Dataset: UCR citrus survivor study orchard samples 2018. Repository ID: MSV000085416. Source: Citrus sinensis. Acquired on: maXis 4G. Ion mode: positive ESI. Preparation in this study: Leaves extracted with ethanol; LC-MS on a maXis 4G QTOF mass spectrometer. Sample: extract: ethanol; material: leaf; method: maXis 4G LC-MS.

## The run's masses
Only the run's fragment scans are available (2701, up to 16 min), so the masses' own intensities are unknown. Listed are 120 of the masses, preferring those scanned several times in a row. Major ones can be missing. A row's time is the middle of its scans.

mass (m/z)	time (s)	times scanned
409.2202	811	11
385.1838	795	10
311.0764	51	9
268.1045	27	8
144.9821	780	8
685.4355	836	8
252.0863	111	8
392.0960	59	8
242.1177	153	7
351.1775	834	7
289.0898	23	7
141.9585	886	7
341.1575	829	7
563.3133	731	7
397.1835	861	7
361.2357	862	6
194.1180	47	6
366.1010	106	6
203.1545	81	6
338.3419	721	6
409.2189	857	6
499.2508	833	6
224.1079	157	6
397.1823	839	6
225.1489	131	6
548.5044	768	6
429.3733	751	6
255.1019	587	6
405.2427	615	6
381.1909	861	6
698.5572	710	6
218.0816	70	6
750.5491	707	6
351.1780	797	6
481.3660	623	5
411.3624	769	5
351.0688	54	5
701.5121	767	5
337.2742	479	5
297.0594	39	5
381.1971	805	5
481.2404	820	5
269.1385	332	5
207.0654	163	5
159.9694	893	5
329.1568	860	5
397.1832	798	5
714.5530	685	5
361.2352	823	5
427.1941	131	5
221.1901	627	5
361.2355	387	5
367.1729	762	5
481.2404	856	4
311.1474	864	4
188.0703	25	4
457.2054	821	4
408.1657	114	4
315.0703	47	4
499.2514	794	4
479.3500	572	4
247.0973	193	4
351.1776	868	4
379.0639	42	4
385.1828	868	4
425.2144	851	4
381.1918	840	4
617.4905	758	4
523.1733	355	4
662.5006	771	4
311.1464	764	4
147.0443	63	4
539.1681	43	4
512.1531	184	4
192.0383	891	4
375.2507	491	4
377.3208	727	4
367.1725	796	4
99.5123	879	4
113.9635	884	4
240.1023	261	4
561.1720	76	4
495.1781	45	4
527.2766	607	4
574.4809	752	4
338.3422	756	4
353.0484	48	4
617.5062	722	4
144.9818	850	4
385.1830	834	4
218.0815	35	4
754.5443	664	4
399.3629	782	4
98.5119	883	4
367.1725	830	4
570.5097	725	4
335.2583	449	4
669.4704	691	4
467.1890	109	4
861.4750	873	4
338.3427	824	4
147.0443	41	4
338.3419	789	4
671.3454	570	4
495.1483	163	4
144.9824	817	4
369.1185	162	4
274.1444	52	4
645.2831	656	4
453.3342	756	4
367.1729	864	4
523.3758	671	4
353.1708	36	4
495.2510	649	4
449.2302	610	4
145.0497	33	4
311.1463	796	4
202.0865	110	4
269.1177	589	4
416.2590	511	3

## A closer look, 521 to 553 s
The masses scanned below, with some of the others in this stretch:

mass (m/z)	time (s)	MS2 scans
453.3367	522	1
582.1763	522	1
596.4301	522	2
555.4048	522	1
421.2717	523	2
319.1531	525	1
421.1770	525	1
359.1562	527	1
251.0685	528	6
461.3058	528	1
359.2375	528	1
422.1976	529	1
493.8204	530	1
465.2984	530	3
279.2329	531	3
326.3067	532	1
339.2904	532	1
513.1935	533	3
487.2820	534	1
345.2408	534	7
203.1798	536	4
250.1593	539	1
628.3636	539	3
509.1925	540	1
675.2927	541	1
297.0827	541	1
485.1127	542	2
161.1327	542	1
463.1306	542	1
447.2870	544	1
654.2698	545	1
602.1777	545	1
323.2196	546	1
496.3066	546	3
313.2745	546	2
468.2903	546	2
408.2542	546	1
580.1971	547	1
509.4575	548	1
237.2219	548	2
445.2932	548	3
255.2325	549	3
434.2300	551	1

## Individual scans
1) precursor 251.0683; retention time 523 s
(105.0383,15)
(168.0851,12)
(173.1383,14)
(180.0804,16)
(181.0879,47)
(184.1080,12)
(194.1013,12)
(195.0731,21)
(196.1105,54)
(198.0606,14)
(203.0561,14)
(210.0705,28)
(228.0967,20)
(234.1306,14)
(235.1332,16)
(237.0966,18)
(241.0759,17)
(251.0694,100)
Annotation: Tentative composition C14H12NaO3+. A better scan would help confirm this. Some main peaks are unassigned, so the spectrum may be mixed.

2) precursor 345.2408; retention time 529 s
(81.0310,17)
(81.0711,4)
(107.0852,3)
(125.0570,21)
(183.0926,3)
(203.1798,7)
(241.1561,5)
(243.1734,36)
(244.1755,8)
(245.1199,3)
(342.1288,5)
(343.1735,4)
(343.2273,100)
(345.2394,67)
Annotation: Tentative composition C20H34NaO3+. A better scan would help confirm this.

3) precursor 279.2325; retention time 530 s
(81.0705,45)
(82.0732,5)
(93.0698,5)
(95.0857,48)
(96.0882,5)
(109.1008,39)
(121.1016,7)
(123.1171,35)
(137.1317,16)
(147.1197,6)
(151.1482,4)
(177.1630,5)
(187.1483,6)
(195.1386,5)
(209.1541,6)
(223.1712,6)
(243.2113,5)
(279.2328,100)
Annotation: Composition C18H31O2+; not identified further. Likely class: Fatty Acyls.
Assigned peaks: 81.0705 C6H9+ | 93.0698 C7H9+ | 95.0857 C7H11+ | 109.1008 C8H13+ | 121.1016 C9H13+ | 123.1171 C9H15+ | 137.1317 C10H17+ | 151.1482 C11H19+ | 177.1630 C13H21+ | 195.1386 C12H19O2+ | 209.1541 C13H21O2+ | 243.2113 C18H27+ | 279.2328 C18H31O2+ precursor

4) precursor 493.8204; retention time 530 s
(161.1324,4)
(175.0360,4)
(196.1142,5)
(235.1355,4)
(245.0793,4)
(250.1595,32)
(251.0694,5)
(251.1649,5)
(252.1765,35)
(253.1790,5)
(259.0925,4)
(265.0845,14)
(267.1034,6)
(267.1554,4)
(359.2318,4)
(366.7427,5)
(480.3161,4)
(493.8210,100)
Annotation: Low-mass fragments fit 161.1324 C12H17+. No formula scored well. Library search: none.

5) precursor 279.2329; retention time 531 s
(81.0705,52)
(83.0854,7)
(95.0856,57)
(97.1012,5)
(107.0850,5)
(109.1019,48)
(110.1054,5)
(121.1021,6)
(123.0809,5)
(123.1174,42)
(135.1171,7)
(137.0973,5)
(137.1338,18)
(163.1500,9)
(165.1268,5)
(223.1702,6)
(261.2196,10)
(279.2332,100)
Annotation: Likely the lipid FA 18:3 (C18H30O2, [M+H]+).
Assigned peaks: 81.0705 C6H9+ | 83.0854 C6H11+ | 95.0856 C7H11+ | 97.1012 C7H13+ | 107.0850 C8H11+ | 109.1019 C8H13+ | 121.1021 C9H13+ | 123.0809 C8H11O+ | 123.1174 C9H15+ | 135.1171 C10H15+ | 165.1268 C11H17O+ | 223.1702 C14H23O2+ | 279.2332 C18H31O2+ precursor

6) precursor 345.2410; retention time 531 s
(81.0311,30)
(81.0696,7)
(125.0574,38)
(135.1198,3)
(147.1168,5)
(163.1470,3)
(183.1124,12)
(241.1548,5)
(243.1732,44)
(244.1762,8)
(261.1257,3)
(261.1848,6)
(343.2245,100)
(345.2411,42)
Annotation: Composition C20H34NaO3+; not identified further.

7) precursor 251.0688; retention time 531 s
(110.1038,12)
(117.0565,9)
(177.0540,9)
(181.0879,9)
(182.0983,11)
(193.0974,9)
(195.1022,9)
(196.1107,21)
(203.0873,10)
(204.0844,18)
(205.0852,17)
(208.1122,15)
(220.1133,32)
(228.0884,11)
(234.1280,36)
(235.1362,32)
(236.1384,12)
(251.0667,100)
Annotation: Tentative composition C14H12NaO3+. A better scan would help confirm this.

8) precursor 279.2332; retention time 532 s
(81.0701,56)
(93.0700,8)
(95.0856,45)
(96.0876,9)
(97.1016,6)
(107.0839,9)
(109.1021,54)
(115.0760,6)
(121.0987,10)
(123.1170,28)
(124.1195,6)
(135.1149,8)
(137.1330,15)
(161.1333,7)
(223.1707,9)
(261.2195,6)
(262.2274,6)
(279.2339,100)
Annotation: Losses from the precursor: C4H8 to 223.1707. Formula candidates: C18H31O2+ 0.87. Under C18H31O2+: fragment formulas: 161.1333 C12H17+, 137.1330 C10H17+, 123.1170 C9H15+, 115.0760 C6H11O2+, 109.1021 C8H13+, 97.1016 C7H13+, 95.0856 C7H11+, 93.0700 C7H9+, 81.0701 C6H9+. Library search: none.

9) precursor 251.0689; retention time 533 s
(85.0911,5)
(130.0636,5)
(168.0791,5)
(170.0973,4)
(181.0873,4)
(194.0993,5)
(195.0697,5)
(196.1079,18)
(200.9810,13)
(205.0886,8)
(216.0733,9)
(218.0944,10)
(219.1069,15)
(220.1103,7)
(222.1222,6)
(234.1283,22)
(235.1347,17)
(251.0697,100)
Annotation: No formula scored well. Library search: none.

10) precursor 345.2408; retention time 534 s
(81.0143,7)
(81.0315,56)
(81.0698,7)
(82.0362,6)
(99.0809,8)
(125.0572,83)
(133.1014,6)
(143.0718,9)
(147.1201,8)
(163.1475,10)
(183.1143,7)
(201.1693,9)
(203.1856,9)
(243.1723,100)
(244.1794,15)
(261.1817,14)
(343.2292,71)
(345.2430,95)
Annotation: Low-mass fragments fit 163.1475 C12H19+, 133.1014 C10H13+, 99.0809 C6H11O+, 81.0698 C6H9+. No formula scored well. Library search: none.

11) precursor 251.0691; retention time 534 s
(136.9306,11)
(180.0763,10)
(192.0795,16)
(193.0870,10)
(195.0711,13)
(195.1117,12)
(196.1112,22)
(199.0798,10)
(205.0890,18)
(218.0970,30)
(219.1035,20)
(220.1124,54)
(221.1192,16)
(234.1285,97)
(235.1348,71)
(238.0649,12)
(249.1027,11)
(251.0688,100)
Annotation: Tentative composition C14H12NaO3+. A better scan would help confirm this. Some main peaks are unassigned, so the spectrum may be mixed.

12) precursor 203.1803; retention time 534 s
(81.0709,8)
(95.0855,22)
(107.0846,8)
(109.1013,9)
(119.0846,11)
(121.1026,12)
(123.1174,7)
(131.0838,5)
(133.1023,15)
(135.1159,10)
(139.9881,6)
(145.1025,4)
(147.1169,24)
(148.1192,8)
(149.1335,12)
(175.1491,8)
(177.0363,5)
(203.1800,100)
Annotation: Composition C15H23+; not identified further.

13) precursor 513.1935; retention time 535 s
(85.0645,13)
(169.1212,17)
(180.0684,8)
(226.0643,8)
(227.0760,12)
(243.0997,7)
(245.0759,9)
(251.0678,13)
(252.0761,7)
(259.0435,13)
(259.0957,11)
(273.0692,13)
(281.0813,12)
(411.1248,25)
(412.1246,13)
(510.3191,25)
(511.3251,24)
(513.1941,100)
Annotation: No formula scored well. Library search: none.

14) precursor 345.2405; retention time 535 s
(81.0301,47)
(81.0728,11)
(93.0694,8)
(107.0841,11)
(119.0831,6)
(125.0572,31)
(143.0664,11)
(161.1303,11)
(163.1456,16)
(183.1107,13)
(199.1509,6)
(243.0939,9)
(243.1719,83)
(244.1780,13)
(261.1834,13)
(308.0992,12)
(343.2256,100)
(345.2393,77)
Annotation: Composition C20H34NaO3+; not identified further.
Ranked candidates for C20H34O3 [M+Na]+: CC(C)CC(=O)OC1CC(C)(C)C2CCC3(C)CC12CCC3O, p=6% | CC(C)CC(=O)OC1CC2(C)OC(C)(C)C1CC1C(C)CCC12, p=6% | CC1=CCC2(C)CCC(O)(C(C)C)C2C(OC(=O)CC(C)C)C1, p=4% | not listed, p=84%
Assigned peaks: 81.0301 C3H6NaO+ | 93.0694 C7H9+ | 125.0572 C5H10NaO2+ | 243.1719 C15H24NaO+ | 261.1834 C15H26NaO2+ | 345.2393 C20H34NaO3+ precursor

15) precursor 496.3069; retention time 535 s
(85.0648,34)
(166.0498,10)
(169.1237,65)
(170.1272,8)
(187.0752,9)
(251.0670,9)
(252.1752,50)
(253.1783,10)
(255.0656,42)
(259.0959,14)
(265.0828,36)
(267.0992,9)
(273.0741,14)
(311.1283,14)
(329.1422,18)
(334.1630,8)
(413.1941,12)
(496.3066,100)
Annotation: No formula scored well. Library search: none.

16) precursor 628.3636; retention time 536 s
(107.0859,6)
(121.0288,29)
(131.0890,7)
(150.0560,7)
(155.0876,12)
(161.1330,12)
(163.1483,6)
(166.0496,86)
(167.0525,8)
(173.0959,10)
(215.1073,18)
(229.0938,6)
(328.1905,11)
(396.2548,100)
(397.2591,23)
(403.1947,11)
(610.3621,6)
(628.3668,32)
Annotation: Tentative composition C39H50NO6+.
Assigned peaks: 107.0859 C8H11+ | 121.0288 C7H5O2+ | 161.1330 C12H17+ | 163.1483 C12H19+ | 166.0496 C8H8NO3+ | 173.0959 C12H13O+ | 215.1073 C14H15O2+ | 328.1905 C20H26NO3+ | 396.2548 C25H34NO3+ | 628.3668 C39H50NO6+ precursor

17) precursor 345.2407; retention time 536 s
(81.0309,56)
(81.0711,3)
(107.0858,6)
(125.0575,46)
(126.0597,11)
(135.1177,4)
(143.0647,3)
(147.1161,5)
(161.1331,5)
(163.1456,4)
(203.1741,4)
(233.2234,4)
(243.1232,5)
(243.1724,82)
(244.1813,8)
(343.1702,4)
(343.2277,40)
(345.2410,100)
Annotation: Ion C20H34NaO3+, likely [M+Na]+ of C20H34O3; structure open.
Ranked candidates for C20H34O3 [M+Na]+: CC(C)CC(=O)OC1CC2(C)OC(C)(C)C1CC1C(C)CCC12, p=11% | CC1=CCC2(C)CCC(O)(C(C)C)C2C(OC(=O)CC(C)C)C1, p=5% | CCC(C)C(=O)OC(C)(C)C12CC3CC(C1)C(C(C)(C)O)(C3)C2, p=4% | not listed, p=80%
Assigned peaks: 81.0309 C3H6NaO+ | 107.0858 C8H11+ | 125.0575 C5H10NaO2+ | 135.1177 C10H15+ | 147.1161 C11H15+ | 161.1331 C12H17+ | 243.1724 C15H24NaO+ | 345.2410 C20H34NaO3+ precursor

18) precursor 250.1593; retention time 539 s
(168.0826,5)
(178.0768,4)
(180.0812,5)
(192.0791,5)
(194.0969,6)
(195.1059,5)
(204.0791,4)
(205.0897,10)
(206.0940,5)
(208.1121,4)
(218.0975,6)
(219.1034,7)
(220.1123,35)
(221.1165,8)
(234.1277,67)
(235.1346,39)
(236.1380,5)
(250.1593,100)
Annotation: Ion C18H20N+, likely [M+H]+ of C18H19N; structure open.
Assigned peaks: 180.0812 C13H10N+ | 194.0969 C14H12N+ | 208.1121 C15H14N+ | 220.1123 C16H14N+ | 234.1277 C17H16N+ | 235.1346 C17H17N+• | 250.1593 C18H20N+ precursor

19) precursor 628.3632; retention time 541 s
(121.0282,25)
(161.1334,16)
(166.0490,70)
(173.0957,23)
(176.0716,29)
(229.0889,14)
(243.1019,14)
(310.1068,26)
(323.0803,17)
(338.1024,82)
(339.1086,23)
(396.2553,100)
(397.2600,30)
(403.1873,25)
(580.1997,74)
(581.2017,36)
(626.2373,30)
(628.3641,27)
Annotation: Low-mass fragments fit 161.1334 C12H17+. No formula scored well. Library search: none.

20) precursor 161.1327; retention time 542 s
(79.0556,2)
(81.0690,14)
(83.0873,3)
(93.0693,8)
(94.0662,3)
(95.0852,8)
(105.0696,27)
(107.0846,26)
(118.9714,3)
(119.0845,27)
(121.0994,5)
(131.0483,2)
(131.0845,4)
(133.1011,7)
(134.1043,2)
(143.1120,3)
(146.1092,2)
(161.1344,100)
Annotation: The ion at 81.0690 would be the monomer if this is a proton-bound dimer. Losses from the precursor: C2H4 to 133.1011, C3H6 to 119.0845, C4H8 to 105.0696, C5H8 to 93.0693. Low-mass fragments fit 133.1011 C10H13+, 107.0846 C8H11+, 105.0696 C8H9+, 95.0852 C7H11+, 93.0693 C7H9+, 81.0690 C6H9+. No formula scored well. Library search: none.

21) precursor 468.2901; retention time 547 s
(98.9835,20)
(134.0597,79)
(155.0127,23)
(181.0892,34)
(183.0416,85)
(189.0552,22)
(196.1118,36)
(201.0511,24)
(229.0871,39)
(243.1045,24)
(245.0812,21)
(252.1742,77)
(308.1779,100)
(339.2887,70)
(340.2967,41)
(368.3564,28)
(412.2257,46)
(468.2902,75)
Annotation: Losses from the precursor: C4H8 to 412.2257. No formula scored well. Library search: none.

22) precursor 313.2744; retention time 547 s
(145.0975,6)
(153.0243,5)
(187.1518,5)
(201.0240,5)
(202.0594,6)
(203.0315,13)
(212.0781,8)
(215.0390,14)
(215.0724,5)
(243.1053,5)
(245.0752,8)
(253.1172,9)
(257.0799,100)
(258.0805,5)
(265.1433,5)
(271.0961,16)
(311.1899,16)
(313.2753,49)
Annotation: Tentative composition C19H37O3+. A better scan would help confirm this.

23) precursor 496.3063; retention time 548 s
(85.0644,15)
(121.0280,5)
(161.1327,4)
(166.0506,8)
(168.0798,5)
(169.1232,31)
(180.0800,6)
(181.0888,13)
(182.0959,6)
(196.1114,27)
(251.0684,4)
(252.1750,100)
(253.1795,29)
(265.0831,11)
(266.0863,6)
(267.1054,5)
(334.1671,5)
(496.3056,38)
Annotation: Low-mass fragments fit 169.1232 C10H17O2+. Formula candidates: C23H47NO8P+ 0.08. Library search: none.

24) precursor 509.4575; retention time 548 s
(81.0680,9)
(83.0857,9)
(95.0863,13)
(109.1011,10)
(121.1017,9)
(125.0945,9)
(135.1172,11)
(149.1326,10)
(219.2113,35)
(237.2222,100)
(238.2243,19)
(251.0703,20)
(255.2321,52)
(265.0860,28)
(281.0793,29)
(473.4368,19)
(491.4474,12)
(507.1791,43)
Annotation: Composition C32H61O4+; not identified further.
Assigned peaks: 83.0857 C6H11+ | 95.0863 C7H11+ | 109.1011 C8H13+ | 121.1017 C9H13+ | 135.1172 C10H15+ | 149.1326 C11H17+ | 219.2113 C16H27+ | 237.2222 C16H29O+ | 255.2321 C16H31O2+ | 473.4368 C32H57O2+ | 491.4474 C32H59O3+

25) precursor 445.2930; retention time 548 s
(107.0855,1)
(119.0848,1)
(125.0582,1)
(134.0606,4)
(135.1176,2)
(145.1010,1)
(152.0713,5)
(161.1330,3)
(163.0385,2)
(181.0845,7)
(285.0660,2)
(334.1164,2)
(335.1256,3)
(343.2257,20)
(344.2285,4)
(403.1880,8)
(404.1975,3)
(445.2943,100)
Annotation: Ion C25H42NaO5+, likely [M+Na]+ of C25H42O5; structure open. Likely class: Prenol lipids.
Assigned peaks: 107.0855 C8H11+ | 119.0848 C9H11+ | 125.0582 C5H10NaO2+ | 135.1176 C10H15+ | 145.1010 C11H13+ | 161.1330 C12H17+ | 163.0385 C9H7O3+ | 181.0845 C8H14NaO3+ | 445.2943 C25H42NaO5+ precursor

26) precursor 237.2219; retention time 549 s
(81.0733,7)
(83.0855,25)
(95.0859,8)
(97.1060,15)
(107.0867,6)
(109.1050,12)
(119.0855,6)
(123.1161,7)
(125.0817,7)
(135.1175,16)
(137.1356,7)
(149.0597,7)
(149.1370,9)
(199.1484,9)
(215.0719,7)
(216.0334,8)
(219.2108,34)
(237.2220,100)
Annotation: Composition C16H29O+; not identified further.

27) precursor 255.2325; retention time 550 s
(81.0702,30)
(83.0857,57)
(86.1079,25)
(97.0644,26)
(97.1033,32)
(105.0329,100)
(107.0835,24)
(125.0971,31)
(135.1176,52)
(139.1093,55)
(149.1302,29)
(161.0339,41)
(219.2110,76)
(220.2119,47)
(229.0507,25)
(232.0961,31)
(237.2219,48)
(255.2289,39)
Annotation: Composition C16H31O2+; not identified further.

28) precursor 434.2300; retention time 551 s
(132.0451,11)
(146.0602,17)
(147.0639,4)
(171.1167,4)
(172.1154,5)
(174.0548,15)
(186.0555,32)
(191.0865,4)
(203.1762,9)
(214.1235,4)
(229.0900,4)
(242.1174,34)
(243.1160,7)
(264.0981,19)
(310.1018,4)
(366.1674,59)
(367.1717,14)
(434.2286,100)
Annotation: Tentative composition C23H28N7O2+. A better scan would help confirm this.
Ranked candidates for C23H27N7O2 [M+H]+: CC(=O)c1cc2cnc(Nc3ccc(N4CCNCC4)cn3)nc2n(C2CCCC2)c1=O, p=24% | not listed, p=76%
Assigned peaks: 132.0451 C8H6NO+ | 146.0602 C9H8NO+ | 171.1167 C13H15+ | 174.0548 C10H8NO2+ | 186.0555 C11H8NO2+ | 191.0865 C15H11+ | 214.1235 C14H16NO+ | 242.1174 C15H16NO2+ | 264.0981 C13H10N7+ | 366.1674 C18H20N7O2+ | 434.2286 C23H28N7O2+ precursor

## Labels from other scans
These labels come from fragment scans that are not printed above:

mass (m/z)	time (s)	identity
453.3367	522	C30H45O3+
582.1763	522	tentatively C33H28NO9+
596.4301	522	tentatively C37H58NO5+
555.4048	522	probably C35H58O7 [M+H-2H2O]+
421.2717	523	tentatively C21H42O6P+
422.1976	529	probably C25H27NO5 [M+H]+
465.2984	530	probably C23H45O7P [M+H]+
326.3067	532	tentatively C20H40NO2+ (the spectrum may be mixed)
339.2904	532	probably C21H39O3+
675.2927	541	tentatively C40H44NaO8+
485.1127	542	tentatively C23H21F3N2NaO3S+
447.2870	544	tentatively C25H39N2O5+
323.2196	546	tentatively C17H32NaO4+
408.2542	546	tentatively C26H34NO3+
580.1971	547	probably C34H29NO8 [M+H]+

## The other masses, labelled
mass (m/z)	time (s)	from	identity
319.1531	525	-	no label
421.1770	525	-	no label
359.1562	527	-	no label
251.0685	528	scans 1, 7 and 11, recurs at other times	tentatively C14H12NaO3+ (the spectrum may be mixed) (perhaps background, or a peak's tail)
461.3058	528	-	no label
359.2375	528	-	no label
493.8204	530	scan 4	no label
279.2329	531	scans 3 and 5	likely FA 18:3, C18H30O2 [M+H]+
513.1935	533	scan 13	no label
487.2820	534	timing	probably [M+Na]+ of the molecule that gives 465.2984 (C23H45O7P)
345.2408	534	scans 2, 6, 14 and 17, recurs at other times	probably C20H34O3 [M+Na]+ (perhaps background, or a peak's tail)
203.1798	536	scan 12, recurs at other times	probably C15H23+ (perhaps background, or a peak's tail)
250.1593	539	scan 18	probably C18H19N [M+H]+
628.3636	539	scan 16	tentatively C39H50NO6+
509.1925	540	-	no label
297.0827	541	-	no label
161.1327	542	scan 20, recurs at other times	no label (perhaps background, or a peak's tail)
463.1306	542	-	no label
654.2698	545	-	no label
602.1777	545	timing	probably [M+Na]+ of the molecule that gives 580.1971 (C34H29NO8)
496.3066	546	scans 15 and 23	no label
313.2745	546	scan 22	tentatively C19H37O3+
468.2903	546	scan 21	no label
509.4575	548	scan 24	C32H61O4+
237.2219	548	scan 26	probably C16H29O+
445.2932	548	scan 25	probably C25H42O5 [M+Na]+
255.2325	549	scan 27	probably C16H31O2+
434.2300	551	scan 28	tentatively C23H28N7O2+

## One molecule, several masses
- At 530 s, 2 masses probably come from one molecule, C23H45O7P: 465.2984 [M+H]+ and 487.2820 [M+Na]+.
- At 547 s, 2 masses probably come from one molecule, C34H29NO8: 580.1971 [M+H]+ and 602.1777 [M+Na]+.